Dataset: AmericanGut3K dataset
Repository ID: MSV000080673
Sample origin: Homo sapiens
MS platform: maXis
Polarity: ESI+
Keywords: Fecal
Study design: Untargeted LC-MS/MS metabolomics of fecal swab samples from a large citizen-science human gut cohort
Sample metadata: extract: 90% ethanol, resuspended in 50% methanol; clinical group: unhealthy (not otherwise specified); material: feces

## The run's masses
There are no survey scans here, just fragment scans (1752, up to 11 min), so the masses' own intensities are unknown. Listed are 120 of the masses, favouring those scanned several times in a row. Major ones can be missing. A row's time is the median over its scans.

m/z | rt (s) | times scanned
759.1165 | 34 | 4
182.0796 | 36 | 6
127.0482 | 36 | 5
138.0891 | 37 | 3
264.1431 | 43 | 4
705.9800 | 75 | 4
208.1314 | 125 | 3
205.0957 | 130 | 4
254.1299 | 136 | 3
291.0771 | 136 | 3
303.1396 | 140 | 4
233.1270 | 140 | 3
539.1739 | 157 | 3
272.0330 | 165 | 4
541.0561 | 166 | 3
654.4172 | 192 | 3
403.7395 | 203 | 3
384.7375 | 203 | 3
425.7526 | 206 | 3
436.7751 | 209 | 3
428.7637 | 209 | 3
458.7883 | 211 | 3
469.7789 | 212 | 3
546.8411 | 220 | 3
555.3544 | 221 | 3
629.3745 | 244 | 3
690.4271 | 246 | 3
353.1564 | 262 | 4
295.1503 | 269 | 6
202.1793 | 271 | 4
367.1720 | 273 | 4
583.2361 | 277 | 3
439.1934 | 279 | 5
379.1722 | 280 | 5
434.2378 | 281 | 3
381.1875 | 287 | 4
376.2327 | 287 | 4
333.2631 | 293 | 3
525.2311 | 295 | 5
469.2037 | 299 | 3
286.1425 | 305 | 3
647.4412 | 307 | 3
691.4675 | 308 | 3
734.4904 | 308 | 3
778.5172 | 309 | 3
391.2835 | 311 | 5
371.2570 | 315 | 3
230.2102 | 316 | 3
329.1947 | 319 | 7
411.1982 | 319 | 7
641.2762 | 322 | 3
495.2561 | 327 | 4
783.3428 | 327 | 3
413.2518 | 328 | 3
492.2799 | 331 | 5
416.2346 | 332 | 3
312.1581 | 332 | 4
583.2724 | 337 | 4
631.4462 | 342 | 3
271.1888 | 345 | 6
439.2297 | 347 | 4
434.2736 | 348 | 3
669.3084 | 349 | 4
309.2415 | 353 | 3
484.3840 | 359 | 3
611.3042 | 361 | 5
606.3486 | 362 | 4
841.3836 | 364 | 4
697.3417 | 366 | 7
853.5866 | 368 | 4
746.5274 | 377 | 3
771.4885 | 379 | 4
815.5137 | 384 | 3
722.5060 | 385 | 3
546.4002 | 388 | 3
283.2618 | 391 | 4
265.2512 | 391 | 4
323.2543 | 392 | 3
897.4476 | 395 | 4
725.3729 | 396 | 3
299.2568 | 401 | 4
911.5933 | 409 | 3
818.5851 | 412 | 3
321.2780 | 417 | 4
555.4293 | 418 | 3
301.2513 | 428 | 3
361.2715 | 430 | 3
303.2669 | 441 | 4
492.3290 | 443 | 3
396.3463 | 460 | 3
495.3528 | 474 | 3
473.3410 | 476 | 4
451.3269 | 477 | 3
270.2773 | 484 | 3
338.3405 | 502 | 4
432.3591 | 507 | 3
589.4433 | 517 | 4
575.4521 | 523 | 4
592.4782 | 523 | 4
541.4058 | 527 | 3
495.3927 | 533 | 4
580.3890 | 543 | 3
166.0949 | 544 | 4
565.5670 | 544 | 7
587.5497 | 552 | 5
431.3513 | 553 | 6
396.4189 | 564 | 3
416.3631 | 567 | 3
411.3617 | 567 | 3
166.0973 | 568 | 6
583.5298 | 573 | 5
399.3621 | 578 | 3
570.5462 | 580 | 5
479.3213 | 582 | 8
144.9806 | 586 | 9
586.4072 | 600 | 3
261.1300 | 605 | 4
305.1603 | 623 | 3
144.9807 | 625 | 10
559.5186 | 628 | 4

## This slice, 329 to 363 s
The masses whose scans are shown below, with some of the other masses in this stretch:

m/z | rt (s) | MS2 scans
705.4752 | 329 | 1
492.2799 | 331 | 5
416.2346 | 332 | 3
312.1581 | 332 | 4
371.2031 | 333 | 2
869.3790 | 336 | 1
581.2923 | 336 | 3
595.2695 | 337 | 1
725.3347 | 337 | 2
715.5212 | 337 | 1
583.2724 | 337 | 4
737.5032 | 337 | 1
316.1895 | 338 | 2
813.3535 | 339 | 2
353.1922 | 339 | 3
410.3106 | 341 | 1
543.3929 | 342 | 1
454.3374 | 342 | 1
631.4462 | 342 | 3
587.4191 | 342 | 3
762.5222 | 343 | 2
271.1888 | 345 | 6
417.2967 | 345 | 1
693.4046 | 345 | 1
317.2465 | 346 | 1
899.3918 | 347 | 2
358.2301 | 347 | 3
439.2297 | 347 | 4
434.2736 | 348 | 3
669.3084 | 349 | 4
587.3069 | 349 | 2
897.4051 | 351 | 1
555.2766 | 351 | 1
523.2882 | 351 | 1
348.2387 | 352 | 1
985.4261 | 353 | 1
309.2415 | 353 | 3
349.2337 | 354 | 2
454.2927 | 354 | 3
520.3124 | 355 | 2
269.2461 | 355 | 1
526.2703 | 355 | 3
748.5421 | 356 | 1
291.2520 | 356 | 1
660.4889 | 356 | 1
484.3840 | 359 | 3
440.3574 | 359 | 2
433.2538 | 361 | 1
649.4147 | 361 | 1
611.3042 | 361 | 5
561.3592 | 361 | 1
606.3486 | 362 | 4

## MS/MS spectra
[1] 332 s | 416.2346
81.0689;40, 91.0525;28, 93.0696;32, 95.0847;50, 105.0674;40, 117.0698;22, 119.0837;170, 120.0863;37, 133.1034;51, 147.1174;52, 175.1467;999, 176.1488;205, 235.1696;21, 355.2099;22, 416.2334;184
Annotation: [M+H]+ of C23H33N3O2S; best candidate, uncertain: Cc1cc(C(C)(C)C)cc(C)c1CN1CCN(c2ccc(S(N)(=O)=O)cc2)CC1.
Peak formulas, by exact mass: 416.2334 C23H34N3O2S+ precursor; 175.1467 C13H19+; 133.1034 C7H17S+; 119.0837 C9H11+; 95.0847 C7H11+; 81.0689 C6H9+
Ranked candidates for C23H33N3O2S [M+H]+: 0.53 Cc1cc(C(C)(C)C)cc(C)c1CN1CCN(c2ccc(S(N)(=O)=O)cc2)CC1; 0.47 something else

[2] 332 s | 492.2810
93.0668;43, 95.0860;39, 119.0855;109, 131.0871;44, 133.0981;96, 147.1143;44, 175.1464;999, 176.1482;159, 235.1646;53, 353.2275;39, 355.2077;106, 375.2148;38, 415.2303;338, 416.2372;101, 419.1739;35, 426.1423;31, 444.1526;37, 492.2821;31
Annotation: C23H42NO10+; most likely C23H38O10 as [M+NH4]+. No structure assigned. Class: Carboxylic acids and derivatives.
Peak formulas, by exact mass: 416.2372 C21H36O8+•; 415.2303 C21H35O8+; 355.2077 C19H31O6+; 175.1464 C13H19+; 147.1143 C11H15+
Ranked candidates for C23H38O10 [M+NH4]+: 0.09 (4,6,7,9-tetraacetyloxy-5-propyldecan-2-yl) acetate, CCCC(C(CC(C)OC(C)=O)OC(C)=O)C(OC(C)=O)C(CC(C)OC(C)=O)OC(C)=O; 0.05 CCCC(CC(CC(CC(CC(C)OC(C)=O)OC(C)=O)OC(C)=O)OC(C)=O)OC(C)=O (in silico); 0.86 something else

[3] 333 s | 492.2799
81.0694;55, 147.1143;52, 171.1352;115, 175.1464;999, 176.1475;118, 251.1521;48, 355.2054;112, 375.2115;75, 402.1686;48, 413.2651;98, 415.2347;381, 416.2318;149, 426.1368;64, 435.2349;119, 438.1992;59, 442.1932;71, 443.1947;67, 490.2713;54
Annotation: The ion is C23H42NO10+. This scan alone may not settle the call.
Peak formulas, by exact mass: 375.2115 C22H31O5+; 175.1464 C13H19+; 171.1352 C10H19O2+; 147.1143 C11H15+; 81.0694 C6H9+

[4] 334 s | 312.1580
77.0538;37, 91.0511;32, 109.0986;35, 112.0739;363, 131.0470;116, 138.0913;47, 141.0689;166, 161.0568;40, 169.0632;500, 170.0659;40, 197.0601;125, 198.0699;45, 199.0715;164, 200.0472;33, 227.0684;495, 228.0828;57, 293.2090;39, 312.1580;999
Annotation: [M+H]+ of C19H21NO3; best candidate, uncertain: Piperettine, O=C(C=CC=CC=Cc1ccc2c(c1)OCO2)N1CCCCC1. This scan alone may not settle the call.
Peak formulas, by exact mass: 312.1580 C19H22NO3+ precursor; 227.0684 C14H11O3+; 169.0632 C12H9O+; 141.0689 C11H9+; 131.0470 C9H7O+; 112.0739 C6H10NO+
Ranked candidates for C19H21NO3 [M+H]+: 0.65 Piperettine, O=C(C=CC=CC=Cc1ccc2c(c1)OCO2)N1CCCCC1; 0.35 something else

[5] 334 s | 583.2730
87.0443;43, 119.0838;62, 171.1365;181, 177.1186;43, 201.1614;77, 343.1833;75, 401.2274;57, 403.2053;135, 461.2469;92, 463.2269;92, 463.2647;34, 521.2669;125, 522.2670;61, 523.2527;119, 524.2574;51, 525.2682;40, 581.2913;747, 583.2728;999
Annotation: Mass differences fit C6H12O6 to 403.2053. By mass alone: 171.1365 C10H19O2+, 119.0838 C9H11+.

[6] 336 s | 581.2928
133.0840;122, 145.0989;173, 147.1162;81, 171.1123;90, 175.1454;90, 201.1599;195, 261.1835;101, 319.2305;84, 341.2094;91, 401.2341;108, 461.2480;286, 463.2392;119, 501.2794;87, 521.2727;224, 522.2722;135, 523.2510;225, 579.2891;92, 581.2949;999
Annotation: By mass alone: 147.1162 C11H15+, 145.0989 C11H13+.

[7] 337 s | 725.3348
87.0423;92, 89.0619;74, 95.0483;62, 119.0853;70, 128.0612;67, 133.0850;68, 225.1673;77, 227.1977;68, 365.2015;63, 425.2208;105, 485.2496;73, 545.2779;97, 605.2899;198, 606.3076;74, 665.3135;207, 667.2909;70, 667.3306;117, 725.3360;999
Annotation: By mass alone: 119.0853 C9H11+, 87.0423 C4H7O2+.

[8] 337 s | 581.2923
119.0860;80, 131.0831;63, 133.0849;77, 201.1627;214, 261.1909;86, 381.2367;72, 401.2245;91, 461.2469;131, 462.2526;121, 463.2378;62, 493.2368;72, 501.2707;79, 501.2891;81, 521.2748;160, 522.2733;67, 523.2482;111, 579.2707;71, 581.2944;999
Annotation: Mass differences fit C6H12O6 to 401.2245.

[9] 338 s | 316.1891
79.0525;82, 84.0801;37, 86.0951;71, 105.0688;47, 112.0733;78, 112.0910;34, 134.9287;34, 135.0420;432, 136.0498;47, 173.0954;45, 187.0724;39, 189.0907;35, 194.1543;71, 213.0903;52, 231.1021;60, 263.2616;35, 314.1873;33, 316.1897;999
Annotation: Best ion formula, uncertain: C19H26NO3+. Class: Benzodioxoles.
Peak formulas, by exact mass: 187.0724 C12H11O2+; 136.0498 C8H8O2+•; 135.0420 C8H7O2+; 105.0688 C8H9+; 86.0951 C5H12N+; 84.0801 C5H10N+; 79.0525 C6H7+
Ranked candidates for C19H25NO3 [M+H]+: 0.20 piperettine, O=C(CCCCC=Cc1ccc2c(c1)OCO2)N1CCCCC1; 0.80 something else

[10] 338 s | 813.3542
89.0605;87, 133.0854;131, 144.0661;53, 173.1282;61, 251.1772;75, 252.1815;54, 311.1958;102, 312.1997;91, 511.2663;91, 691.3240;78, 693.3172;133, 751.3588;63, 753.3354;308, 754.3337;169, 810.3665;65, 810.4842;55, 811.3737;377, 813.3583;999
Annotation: Unknown.

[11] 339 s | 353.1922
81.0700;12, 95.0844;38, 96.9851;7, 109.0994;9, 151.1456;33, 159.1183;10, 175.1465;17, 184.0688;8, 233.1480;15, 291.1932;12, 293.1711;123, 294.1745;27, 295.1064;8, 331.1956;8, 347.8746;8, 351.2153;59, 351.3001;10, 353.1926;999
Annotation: By mass alone: 109.0994 C8H13+, 95.0844 C7H11+, 81.0700 C6H9+.

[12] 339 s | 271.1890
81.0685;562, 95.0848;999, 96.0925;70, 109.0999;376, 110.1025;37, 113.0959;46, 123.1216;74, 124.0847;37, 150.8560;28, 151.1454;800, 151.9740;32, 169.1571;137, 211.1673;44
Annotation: C15H27O4+; most likely C15H26O4 as [M+H]+. No structure assigned.
Peak formulas, by exact mass: 211.1673 C13H23O2+; 169.1571 C11H21O+; 109.0999 C8H13+; 95.0848 C7H11+; 81.0685 C6H9+

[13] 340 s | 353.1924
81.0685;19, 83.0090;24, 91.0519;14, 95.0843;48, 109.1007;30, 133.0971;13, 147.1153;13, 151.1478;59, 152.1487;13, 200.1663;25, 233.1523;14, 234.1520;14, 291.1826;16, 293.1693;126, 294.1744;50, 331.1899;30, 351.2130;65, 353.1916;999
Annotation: Best ion formula, uncertain: C17H30NaO6+.
Peak formulas, by exact mass: 353.1916 C17H30NaO6+ precursor; 293.1693 C15H26NaO4+; 233.1523 C15H21O2+; 147.1153 C11H15+; 109.1007 C8H13+; 95.0843 C7H11+; 83.0090 C2H4NaO2+; 81.0685 C6H9+

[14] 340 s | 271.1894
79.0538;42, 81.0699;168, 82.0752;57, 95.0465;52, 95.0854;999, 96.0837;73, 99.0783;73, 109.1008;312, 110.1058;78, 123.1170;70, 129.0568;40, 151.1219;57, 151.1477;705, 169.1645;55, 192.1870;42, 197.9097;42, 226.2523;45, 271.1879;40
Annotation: Best ion formula, uncertain: C15H27O4+. This scan alone may not settle the call.
Peak formulas, by exact mass: 271.1879 C15H27O4+ precursor; 109.1008 C8H13+; 95.0854 C7H11+; 81.0699 C6H9+; 79.0538 C6H7+
Ranked candidates for C15H26O4 [M+H]+: 0.10 methyl 2-acetyloxy-1-hexylcyclopentane-1-carboxylate, CCCCCCC1(C(=O)OC)CCCC1OC(C)=O; 0.06 CC(=O)OCCC1C(C)(C)CCCC1(C)OC(C)=O; 0.04 COC(=O)CCC1(C)C(C(=O)OC)CCC(C)C1C; 0.80 something else

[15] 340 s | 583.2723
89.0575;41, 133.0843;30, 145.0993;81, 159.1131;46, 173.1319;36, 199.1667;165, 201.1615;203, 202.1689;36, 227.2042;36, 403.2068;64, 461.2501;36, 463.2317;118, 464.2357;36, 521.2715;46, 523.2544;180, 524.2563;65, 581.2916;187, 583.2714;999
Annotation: Mass differences fit C6H12O6 to 403.2068. By mass alone: 145.0993 C11H13+.

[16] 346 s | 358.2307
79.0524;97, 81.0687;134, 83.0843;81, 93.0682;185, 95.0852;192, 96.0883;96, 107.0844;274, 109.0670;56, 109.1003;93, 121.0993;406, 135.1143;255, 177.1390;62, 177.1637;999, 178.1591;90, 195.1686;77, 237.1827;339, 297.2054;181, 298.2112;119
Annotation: By mass alone: 121.0993 C9H13+, 109.1003 C8H13+, 107.0844 C8H11+, 95.0852 C7H11+, 93.0682 C7H9+, 83.0843 C6H11+, 81.0687 C6H9+.

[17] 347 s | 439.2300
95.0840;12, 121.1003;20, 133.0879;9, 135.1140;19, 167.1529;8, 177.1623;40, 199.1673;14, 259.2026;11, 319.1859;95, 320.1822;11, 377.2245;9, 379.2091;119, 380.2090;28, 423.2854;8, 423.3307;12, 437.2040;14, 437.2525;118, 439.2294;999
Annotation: By mass alone: 167.1529 C10H19N2+, 121.1003 C9H13+, 95.0840 C7H11+.

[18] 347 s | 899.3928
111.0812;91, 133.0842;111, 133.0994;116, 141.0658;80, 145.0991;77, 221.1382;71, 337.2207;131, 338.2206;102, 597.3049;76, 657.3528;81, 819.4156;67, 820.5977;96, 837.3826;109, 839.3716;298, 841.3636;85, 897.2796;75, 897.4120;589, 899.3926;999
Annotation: Mass differences fit HPO3 to 819.4156. By mass alone: 145.0991 C11H13+, 133.0994 C10H13+.

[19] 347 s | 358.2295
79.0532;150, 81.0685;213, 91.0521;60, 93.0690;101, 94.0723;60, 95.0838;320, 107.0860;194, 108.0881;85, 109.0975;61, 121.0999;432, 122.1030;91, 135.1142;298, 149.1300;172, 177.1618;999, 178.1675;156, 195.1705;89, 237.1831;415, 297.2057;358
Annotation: By mass alone: 121.0999 C9H13+, 95.0838 C7H11+, 93.0690 C7H9+, 81.0685 C6H9+, 79.0532 C6H7+.

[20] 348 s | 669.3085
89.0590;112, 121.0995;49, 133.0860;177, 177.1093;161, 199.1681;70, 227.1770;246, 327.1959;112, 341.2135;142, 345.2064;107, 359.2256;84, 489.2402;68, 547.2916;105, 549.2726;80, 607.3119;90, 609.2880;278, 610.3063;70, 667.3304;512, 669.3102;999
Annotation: Mass differences fit C6H12O6 to 489.2402. By mass alone: 121.0995 C9H13+, 89.0590 C4H9O2+.

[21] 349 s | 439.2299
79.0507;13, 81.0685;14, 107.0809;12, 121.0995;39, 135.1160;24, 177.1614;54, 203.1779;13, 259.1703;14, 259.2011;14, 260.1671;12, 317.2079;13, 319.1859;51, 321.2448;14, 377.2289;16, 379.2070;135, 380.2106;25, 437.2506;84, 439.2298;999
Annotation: By mass alone: 135.1160 C10H15+, 121.0995 C9H13+, 81.0685 C6H9+.

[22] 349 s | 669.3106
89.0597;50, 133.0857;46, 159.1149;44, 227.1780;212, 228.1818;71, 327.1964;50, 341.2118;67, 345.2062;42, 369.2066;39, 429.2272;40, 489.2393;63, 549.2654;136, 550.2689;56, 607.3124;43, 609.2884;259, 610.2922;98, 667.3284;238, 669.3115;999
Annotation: Mass differences fit C6H12O6 to 489.2393. By mass alone: 159.1149 C12H15+, 89.0597 C4H9O2+.

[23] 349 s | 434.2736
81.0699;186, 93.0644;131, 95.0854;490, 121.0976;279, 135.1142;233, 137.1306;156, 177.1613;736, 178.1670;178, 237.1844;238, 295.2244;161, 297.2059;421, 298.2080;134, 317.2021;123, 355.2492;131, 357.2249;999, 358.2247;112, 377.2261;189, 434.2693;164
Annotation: The ion is C21H40NO8+. This scan alone may not settle the call.
Peak formulas, by exact mass: 434.2693 C21H40NO8+ precursor; 357.2249 C19H33O6+; 297.2059 C20H27NO+•; 295.2244 C18H31O3+; 177.1613 C13H21+; 137.1306 C10H17+; 95.0854 C7H11+; 81.0699 C6H9+

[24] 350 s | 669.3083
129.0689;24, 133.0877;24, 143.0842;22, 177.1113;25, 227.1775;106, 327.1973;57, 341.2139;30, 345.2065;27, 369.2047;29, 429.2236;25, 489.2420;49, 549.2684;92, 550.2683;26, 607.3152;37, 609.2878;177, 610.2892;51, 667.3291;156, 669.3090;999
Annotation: Mass differences fit C6H12O6 to 489.2420. By mass alone: 143.0842 C11H11+, 129.0689 C10H9+.

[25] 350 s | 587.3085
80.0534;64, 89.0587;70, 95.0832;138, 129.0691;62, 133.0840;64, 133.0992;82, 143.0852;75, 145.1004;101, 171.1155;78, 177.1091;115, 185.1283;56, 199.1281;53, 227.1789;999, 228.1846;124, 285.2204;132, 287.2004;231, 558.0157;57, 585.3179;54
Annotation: Best ion formula, uncertain: C29H47O12+. This scan alone may not settle the call.

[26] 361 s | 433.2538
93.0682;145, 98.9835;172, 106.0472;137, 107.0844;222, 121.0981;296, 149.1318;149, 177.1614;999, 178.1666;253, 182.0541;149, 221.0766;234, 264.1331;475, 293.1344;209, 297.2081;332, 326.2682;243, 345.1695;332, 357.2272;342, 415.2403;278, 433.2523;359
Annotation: Mass differences fit H2O to 415.2403. By mass alone: 149.1318 C11H17+, 107.0844 C8H11+, 93.0682 C7H9+.

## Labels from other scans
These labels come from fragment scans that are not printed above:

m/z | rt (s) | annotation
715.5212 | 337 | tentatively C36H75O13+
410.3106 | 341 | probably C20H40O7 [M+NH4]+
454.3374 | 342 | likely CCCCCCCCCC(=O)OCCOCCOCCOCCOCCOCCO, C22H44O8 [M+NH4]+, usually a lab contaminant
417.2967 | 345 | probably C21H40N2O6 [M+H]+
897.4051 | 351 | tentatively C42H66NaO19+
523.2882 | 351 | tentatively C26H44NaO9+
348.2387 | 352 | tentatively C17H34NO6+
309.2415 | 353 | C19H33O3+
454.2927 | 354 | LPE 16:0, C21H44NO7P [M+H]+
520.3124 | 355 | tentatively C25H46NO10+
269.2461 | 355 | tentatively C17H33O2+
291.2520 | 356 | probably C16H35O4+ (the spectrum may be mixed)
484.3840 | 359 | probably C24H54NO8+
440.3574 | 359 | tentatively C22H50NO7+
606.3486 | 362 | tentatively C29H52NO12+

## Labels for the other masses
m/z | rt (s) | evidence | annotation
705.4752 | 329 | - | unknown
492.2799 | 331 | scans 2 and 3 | probably C23H38O10 [M+NH4]+
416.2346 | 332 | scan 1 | tentatively Cc1cc(C(C)(C)C)cc(C)c1CN1CCN(c2ccc(S(N)(=O)=O)cc2)CC1, C23H33N3O2S [M+H]+
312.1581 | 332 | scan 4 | tentatively Piperettine, C19H21NO3 [M+H]+
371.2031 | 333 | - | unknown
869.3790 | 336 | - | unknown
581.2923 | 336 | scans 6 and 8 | unknown
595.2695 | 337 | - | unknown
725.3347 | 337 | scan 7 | unknown
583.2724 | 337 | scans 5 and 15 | unknown
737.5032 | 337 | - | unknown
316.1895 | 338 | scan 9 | tentatively C19H26NO3+
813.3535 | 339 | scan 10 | unknown
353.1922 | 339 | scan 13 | tentatively C17H30NaO6+
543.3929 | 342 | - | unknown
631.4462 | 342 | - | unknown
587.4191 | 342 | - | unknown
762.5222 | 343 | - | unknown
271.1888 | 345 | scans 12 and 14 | probably C15H26O4 [M+H]+
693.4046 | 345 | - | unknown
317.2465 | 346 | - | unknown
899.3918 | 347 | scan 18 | unknown
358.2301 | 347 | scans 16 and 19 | unknown
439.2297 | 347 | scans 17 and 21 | unknown
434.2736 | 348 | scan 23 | probably C21H40NO8+
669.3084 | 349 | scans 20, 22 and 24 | unknown
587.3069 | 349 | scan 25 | tentatively C29H47O12+
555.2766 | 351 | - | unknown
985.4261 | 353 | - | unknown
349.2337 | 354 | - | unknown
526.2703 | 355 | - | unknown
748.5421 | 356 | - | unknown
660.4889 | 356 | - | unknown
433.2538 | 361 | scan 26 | unknown
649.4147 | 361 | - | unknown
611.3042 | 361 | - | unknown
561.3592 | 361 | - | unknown